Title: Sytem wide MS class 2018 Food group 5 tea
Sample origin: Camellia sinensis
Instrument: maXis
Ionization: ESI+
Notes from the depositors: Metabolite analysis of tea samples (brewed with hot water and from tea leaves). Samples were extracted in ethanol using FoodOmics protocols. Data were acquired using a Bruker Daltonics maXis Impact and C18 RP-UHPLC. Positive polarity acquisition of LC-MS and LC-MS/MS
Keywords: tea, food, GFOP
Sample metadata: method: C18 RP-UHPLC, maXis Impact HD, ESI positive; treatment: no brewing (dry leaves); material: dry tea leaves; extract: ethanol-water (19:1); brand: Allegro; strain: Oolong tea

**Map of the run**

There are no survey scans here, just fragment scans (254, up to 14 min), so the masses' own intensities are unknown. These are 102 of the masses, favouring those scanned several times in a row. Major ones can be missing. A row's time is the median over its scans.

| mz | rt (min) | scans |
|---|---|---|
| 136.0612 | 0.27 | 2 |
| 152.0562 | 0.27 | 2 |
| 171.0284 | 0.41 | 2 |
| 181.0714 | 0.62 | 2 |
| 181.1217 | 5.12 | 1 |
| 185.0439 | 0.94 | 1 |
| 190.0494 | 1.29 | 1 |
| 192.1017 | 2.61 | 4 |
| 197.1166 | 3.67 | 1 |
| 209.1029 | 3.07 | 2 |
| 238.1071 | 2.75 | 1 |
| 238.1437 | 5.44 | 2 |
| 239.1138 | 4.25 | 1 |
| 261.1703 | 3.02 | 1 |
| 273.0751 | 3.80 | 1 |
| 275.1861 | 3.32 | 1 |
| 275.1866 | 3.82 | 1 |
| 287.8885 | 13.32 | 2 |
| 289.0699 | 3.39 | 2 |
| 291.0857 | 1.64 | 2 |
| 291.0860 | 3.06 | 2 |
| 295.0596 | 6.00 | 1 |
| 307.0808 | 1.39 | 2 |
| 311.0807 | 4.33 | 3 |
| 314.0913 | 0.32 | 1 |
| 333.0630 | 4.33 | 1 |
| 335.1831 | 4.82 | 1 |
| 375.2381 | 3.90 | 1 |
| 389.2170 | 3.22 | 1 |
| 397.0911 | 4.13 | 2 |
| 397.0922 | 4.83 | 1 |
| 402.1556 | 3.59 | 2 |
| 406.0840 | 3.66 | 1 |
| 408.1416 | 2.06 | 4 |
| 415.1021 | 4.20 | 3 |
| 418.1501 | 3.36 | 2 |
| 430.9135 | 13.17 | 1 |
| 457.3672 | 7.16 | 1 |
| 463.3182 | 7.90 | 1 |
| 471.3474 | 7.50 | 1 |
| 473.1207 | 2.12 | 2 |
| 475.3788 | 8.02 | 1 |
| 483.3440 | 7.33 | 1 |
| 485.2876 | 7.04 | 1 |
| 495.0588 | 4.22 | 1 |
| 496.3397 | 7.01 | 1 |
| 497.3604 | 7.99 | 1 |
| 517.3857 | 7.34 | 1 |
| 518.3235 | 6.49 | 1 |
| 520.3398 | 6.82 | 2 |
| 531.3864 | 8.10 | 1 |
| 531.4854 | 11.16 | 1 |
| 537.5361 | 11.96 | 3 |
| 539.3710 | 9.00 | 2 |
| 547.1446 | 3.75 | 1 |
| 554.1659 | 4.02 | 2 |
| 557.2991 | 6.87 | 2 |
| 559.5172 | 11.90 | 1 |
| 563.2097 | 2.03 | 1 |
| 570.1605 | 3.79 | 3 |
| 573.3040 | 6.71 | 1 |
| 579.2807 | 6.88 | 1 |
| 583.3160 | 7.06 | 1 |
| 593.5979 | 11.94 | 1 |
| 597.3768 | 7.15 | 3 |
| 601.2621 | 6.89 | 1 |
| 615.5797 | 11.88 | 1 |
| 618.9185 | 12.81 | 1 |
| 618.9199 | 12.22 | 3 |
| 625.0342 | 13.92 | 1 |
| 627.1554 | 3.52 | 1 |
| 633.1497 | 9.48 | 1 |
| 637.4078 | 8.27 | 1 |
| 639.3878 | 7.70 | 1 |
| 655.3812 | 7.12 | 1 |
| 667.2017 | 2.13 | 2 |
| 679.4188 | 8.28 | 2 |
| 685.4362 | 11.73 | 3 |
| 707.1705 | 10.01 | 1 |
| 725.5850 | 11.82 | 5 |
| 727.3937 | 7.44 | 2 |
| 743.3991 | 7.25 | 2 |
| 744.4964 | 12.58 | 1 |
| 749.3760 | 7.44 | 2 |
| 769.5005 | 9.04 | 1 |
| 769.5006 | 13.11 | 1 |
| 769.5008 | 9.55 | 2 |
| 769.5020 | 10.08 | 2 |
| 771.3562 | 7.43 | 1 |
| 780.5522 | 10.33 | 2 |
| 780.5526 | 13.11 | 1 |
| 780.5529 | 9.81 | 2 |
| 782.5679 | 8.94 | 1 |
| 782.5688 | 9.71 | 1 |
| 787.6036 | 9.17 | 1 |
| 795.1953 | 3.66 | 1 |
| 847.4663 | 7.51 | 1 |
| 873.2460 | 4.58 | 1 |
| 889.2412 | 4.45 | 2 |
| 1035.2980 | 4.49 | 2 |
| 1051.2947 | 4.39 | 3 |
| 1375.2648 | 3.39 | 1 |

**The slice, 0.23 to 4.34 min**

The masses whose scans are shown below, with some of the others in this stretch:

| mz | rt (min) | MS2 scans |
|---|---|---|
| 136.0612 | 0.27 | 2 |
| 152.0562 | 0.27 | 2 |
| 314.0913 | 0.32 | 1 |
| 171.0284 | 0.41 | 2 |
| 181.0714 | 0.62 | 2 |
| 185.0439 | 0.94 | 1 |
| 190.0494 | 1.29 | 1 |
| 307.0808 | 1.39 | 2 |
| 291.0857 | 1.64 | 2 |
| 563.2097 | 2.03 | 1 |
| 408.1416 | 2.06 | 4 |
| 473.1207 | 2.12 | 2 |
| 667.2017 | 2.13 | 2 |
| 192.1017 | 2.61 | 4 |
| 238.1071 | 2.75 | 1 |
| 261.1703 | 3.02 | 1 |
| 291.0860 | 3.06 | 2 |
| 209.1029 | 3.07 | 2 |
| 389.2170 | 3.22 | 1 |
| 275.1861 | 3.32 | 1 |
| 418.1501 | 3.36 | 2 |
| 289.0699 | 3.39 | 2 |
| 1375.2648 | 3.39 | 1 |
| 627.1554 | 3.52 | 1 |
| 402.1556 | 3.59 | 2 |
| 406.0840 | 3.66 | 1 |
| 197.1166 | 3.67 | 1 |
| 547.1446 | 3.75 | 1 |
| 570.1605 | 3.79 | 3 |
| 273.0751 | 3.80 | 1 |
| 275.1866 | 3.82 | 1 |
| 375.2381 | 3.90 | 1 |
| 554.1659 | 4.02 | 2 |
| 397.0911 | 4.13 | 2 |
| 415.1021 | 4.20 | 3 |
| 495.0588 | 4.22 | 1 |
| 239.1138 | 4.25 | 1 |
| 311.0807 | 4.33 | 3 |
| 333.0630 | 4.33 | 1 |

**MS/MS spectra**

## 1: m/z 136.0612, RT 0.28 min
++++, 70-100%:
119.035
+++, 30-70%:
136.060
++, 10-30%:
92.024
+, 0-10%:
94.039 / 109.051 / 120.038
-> Putatively Adenine (C5H5N5, [M+H]+): Nc1ncnc2[nH]cnc12

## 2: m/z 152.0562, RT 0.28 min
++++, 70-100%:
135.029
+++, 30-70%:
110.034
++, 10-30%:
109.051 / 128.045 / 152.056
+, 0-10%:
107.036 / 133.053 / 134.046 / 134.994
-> [M+H]+ of guanine (C5H5N5O); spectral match. Nc1nc(O)c2[nH]cnc2n1

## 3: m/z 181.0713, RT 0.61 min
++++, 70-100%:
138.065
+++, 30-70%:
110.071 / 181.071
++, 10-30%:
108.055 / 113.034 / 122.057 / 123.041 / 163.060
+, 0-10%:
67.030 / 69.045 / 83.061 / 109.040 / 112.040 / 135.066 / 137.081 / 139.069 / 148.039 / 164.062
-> Losses: H2O (water) to 163.060. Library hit: Theobromine; C7H8N4O2; [M+H]+; Cn1c(=O)[nH]c(=O)c2c1ncn2C.

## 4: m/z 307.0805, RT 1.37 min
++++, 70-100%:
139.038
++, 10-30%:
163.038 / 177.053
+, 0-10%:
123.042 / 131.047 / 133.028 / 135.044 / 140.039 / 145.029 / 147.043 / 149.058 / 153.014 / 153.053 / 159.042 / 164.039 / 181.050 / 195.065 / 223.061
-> Assigned ions: 163.038 C9H7O3+, 139.038 C7H7O3+. Putatively Epigallocatechin (C15H14O7, [M+H]+): Oc1cc(O)c2c(c1)OC(c1cc(O)c(O)c(O)c1)C(O)C2

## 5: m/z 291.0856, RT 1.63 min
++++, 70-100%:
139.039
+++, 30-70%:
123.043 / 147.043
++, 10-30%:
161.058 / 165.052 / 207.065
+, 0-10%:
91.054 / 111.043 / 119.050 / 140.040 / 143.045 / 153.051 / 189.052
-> Fragment formulas: 161.058 C10H9O2+, 147.043 C9H7O2+, 139.039 C7H7O3+, 123.043 C7H7O2+. [M+H]+, C15H14O6, Oc1cc(O)c2c(c1)OC(c1ccc(O)c(O)c1)C(O)C2, epicatechin [level 2] Could also be 3`,4,4`,5,7-Pentahydroxyflavan (Oc1cc(O)c2c(c1)OC(c1ccc(O)c(O)c1)CC2O).

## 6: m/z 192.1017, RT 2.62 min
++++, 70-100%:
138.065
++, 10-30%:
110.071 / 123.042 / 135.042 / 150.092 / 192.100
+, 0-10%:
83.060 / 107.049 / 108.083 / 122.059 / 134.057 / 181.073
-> Mass differences fit C2H2O to 150.092. Tentative composition C11H14NO2+. The call may need more than this one scan. Much of the strong signal is not assigned to this ion.

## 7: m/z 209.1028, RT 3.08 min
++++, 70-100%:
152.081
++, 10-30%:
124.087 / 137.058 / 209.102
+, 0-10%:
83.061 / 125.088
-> Assigned product ions: 152.081 C7H10N3O+, 124.087 C6H10N3+. [M+H]+ of C9H12N4O2; best candidate, uncertain: 8-methylcaffeine, Cc1nc2c(c(=O)n(C)c(=O)n2C)n1C. Confidence 0.65. Class: Imidazopyrimidines.
Possible structures for C9H12N4O2 [M+H]+ (probability):
8-methylcaffeine, Cc1nc2c(c(=O)n(C)c(=O)n2C)n1C, p=0.65
other, p=0.35

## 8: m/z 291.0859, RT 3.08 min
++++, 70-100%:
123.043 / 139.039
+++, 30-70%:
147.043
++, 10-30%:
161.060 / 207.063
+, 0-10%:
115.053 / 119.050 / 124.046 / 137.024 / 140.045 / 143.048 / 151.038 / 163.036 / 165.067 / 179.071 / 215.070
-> Assigned product ions: 207.063 C11H11O4+, 179.071 C10H11O3+, 161.060 C10H9O2+, 147.043 C9H7O2+, 139.039 C7H7O3+, 123.043 C7H7O2+. [M+H]+ of epicatechin (C15H14O6); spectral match. Oc1cc(O)c2c(c1)OC(c1ccc(O)c(O)c1)C(O)C2 The spectrum does not separate it from 3`,4,4`,5,7-Pentahydroxyflavan (Oc1cc(O)c2c(c1)OC(c1ccc(O)c(O)c1)CC2O).

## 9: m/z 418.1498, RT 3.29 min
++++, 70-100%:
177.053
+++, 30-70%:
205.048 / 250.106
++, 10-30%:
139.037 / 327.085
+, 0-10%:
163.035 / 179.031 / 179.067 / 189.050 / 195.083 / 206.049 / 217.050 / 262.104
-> Assigned ions: 250.106 C13H16NO4+, 217.050 C12H9O4+, 205.048 C11H9O4+, 177.053 C10H9O3+. Tentative: N-ethyl-2-pyrrolidinone substituted flavan-3-ols (three hydroxy groups on B-ring) (C21H23NO8, [M+H]+), CCN1C(=O)CCC1c1c(O)cc(O)c2c1OC(c1cc(O)c(O)c(O)c1)C(O)C2, or a close isomer.

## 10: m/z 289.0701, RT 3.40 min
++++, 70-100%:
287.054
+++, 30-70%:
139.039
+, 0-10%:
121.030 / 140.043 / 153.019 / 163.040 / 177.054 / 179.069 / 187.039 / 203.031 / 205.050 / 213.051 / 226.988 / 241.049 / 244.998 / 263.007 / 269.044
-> Fragment formulas: 241.049 C14H9O4+, 187.039 C11H7O3+, 139.039 C7H7O3+. Ion C15H13O6+, likely [M+H]+ of C15H12O6; structure open.

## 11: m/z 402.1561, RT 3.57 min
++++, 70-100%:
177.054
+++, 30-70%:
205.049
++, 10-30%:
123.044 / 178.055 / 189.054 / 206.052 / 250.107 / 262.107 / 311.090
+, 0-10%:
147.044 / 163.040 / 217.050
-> Assigned product ions: 205.049 C11H9O4+, 177.054 C10H9O3+. Level 2: Puerins I-IV | C21H23NO7 | [M+H]+ | c12c(c(O)cc(O)c1C1CCC(=O)N1CC)CC(O)C(c1ccc(O)c(O)c1)O2

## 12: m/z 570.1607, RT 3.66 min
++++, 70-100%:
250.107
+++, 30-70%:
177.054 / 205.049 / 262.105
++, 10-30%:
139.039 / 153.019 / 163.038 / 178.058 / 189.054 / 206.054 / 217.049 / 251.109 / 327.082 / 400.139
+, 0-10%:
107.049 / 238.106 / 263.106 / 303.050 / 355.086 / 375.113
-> Fragment formulas: 262.105 C14H16NO4+, 250.107 C13H16NO4+, 205.049 C11H9O4+, 189.054 C11H9O3+, 177.054 C10H9O3+, 139.039 C7H7O3+. [M+H]+ of C28H27NO12. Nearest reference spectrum Purines V-VIII gallate, CCN1C(=O)CCC1c1c(O)cc(O)c2c1OC(c1cc(O)c(O)c(O)c1)C(OC(=O)c1cc(O)c(O)c(O)c1)C2; the fit is partial, so an isomer is as likely.

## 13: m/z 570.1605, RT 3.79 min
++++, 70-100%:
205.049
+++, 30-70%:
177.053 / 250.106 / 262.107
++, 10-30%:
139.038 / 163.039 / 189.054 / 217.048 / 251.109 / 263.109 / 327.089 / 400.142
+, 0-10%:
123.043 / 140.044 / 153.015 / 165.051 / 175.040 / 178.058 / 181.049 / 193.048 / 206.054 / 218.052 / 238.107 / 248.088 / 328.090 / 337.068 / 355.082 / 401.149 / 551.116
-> [M+H]+, C28H27NO12, c1c(C(=O)OC2Cc3c(O)cc(O)c(C4CCC(=O)N4CC)c3OC2c2cc(O)c(O)c(O)c2)cc(O)c(O)c1O, Purines V-VIII gallate [level 2]

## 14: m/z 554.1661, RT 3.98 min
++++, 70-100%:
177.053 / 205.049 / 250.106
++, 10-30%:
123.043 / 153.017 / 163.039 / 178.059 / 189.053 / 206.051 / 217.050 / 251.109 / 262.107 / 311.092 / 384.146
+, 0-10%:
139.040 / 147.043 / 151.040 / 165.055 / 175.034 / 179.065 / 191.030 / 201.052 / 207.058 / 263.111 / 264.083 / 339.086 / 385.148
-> Peaks explained: 250.106 C13H16NO4+, 205.049 C11H9O4+, 177.053 C10H9O3+. Formula C28H27NO11, ion [M+H]+. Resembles Purines I-IV gallate (CCN1C(=O)CCC1c1c(O)cc(O)c2c1OC(c1ccc(O)c(O)c1)C(OC(=O)c1cc(O)c(O)c(O)c1)C2) but not peak for peak; possibly an isomer.

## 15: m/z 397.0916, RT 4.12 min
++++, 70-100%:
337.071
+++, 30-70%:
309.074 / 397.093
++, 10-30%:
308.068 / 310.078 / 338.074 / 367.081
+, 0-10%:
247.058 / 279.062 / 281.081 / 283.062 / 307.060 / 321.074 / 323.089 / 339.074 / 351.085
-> Mass differences fit CH2O to 367.081, C2H4O2 to 337.071. Ion C21H17O8+, likely [M+H]+ of C21H16O8; structure open. Confidence 0.78.
Possible structures for C21H16O8 [M+H]+ (probability):
COC(=O)C(O)c1c(-c2ccc(OC)cc2)oc2c(O)c3oc(=O)ccc3cc12 (in silico), p=0.08
COC(=O)Cc1cc2c(c3oc(C)cc(=O)c13)C(=O)C1C(O)=CC(O)=CC1C2=O, p=0.04
other, p=0.88

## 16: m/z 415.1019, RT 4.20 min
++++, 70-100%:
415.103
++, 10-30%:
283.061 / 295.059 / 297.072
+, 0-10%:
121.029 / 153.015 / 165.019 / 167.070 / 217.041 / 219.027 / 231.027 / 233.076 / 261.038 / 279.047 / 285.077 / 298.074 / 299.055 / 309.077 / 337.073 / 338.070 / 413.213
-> Mass differences fit C5H8O4 to 283.061. Ion C21H19O9+, likely [M+H]+ of C21H18O9; structure open. Confidence 0.82. Class: Flavonoids.
Possible structures for C21H18O9 [M+H]+ (probability):
Pinnatifinoside A, O=c1cc(-c2ccc(O)cc2)oc2c3c(cc(O)c12)OCC31OC(CO)C(O)C1O, p=0.07
O=c1cc(-c2ccc(O)cc2)oc2c3c(cc(O)c12)OC1C3OC(CO)C(O)C1O, p=0.06
chafuroside A, O=c1cc(-c2ccc(O)cc2)oc2cc3c(c(O)c12)C1OC(CO)C(O)C(O)C1O3, p=0.04
other, p=0.83

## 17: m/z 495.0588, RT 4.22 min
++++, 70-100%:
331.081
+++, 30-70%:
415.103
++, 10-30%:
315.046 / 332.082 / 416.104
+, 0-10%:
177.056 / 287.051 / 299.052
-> Mass differences fit SO3 to 415.103. Assigned product ions: 415.103 C21H19O9+, 331.081 C17H15O7+, 287.051 C19H11OS+. Tentative composition C21H19O12S+. Confidence 0.50.

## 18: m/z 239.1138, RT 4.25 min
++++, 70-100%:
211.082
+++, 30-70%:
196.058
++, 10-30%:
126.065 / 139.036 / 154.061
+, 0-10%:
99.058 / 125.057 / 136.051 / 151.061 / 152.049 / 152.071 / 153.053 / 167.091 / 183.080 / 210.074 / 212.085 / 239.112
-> Mass differences fit C2H4 to 211.082. [M+H]+ of C10H14N4O3; best candidate, uncertain: 8-Ethoxycaffeine, CCOc1nc2c(c(=O)n(C)c(=O)n2C)n1C. Confidence 0.69.
Possible structures for C10H14N4O3 [M+H]+ (probability):
8-Ethoxycaffeine, CCOc1nc2c(c(=O)n(C)c(=O)n2C)n1C, p=0.69
other, p=0.31

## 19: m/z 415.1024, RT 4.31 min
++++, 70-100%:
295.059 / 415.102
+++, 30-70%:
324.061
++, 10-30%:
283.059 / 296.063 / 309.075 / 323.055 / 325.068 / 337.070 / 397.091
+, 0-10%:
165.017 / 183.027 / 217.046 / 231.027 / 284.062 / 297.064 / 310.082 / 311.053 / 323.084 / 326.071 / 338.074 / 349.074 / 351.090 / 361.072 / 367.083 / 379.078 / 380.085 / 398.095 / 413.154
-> C21H18O9, [M+H]+: chafuroside A or an isomer (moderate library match). O=c1cc(-c2ccc(O)cc2)oc2cc3c(c(O)c12)C1OC(CO)C(O)C(O)C1O3

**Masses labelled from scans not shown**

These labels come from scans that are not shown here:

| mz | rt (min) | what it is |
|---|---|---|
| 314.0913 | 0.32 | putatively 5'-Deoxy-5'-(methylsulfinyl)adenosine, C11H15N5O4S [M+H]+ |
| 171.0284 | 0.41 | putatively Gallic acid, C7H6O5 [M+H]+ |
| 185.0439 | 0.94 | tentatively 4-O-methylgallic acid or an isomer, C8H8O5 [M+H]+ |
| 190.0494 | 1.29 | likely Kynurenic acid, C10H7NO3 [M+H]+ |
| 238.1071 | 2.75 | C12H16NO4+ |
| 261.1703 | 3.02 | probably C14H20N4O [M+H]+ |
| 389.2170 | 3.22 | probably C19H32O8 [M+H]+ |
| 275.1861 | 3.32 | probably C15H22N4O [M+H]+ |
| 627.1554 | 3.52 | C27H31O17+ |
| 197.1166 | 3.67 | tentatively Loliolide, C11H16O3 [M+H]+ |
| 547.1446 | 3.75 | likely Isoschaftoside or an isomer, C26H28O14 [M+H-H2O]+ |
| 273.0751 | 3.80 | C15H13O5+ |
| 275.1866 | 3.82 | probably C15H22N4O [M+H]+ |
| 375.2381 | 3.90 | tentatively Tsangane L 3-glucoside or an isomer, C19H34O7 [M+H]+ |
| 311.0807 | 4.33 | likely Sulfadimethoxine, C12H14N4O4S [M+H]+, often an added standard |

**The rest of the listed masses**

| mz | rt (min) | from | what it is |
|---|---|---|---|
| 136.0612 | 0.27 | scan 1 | putatively Adenine, C5H5N5 [M+H]+ |
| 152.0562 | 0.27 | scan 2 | putatively guanine, C5H5N5O [M+H]+ |
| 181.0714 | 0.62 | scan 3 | putatively Theobromine, C7H8N4O2 [M+H]+ |
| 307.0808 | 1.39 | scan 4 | putatively Epigallocatechin, C15H14O7 [M+H]+ |
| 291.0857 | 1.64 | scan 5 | putatively epicatechin or an isomer, C15H14O6 [M+H]+ |
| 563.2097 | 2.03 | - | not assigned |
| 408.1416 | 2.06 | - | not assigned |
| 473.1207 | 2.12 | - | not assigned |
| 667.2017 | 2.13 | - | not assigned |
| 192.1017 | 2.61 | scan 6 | tentatively C11H14NO2+ (the spectrum may be mixed) |
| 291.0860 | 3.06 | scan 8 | putatively epicatechin or an isomer, C15H14O6 [M+H]+ |
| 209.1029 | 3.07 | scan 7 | tentatively 8-methylcaffeine, C9H12N4O2 [M+H]+ |
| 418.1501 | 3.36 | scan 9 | tentatively N-ethyl-2-pyrrolidinone substituted flavan-3-ols (three hydroxy groups on B-ring) or an isomer, C21H23NO8 [M+H]+ |
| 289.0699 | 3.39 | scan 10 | probably C15H12O6 [M+H]+ |
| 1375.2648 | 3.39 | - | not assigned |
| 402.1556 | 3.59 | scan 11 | putatively Puerins I-IV, C21H23NO7 [M+H]+ |
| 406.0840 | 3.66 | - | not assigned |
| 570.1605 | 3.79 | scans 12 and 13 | putatively Purines V-VIII gallate, C28H27NO12 [M+H]+ |
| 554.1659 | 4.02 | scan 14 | tentatively Purines I-IV gallate or an isomer, C28H27NO11 [M+H]+ |
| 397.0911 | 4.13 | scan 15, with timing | probably [M+H-H2O]+ of the molecule that gives 415.1021 (tentatively chafuroside A or an isomer) |
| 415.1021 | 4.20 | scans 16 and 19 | tentatively chafuroside A or an isomer, C21H18O9 [M+H]+ |
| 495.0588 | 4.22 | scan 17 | tentatively C21H19O12S+ |
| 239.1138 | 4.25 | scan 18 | tentatively 8-Ethoxycaffeine, C10H14N4O3 [M+H]+ |
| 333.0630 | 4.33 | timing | probably [M+Na]+ of the molecule that gives 311.0807 (likely Sulfadimethoxine), often an added standard |

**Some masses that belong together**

- At 4.20 min, 2 masses probably come from one molecule, tentatively chafuroside A or an isomer (C21H18O9): 415.1021 [M+H]+ and 397.0911 [M+H-H2O]+.
- At 4.33 min, 2 masses probably come from one molecule, likely Sulfadimethoxine (C12H14N4O4S), often an added standard: 311.0807 [M+H]+ and 333.0630 [M+Na]+.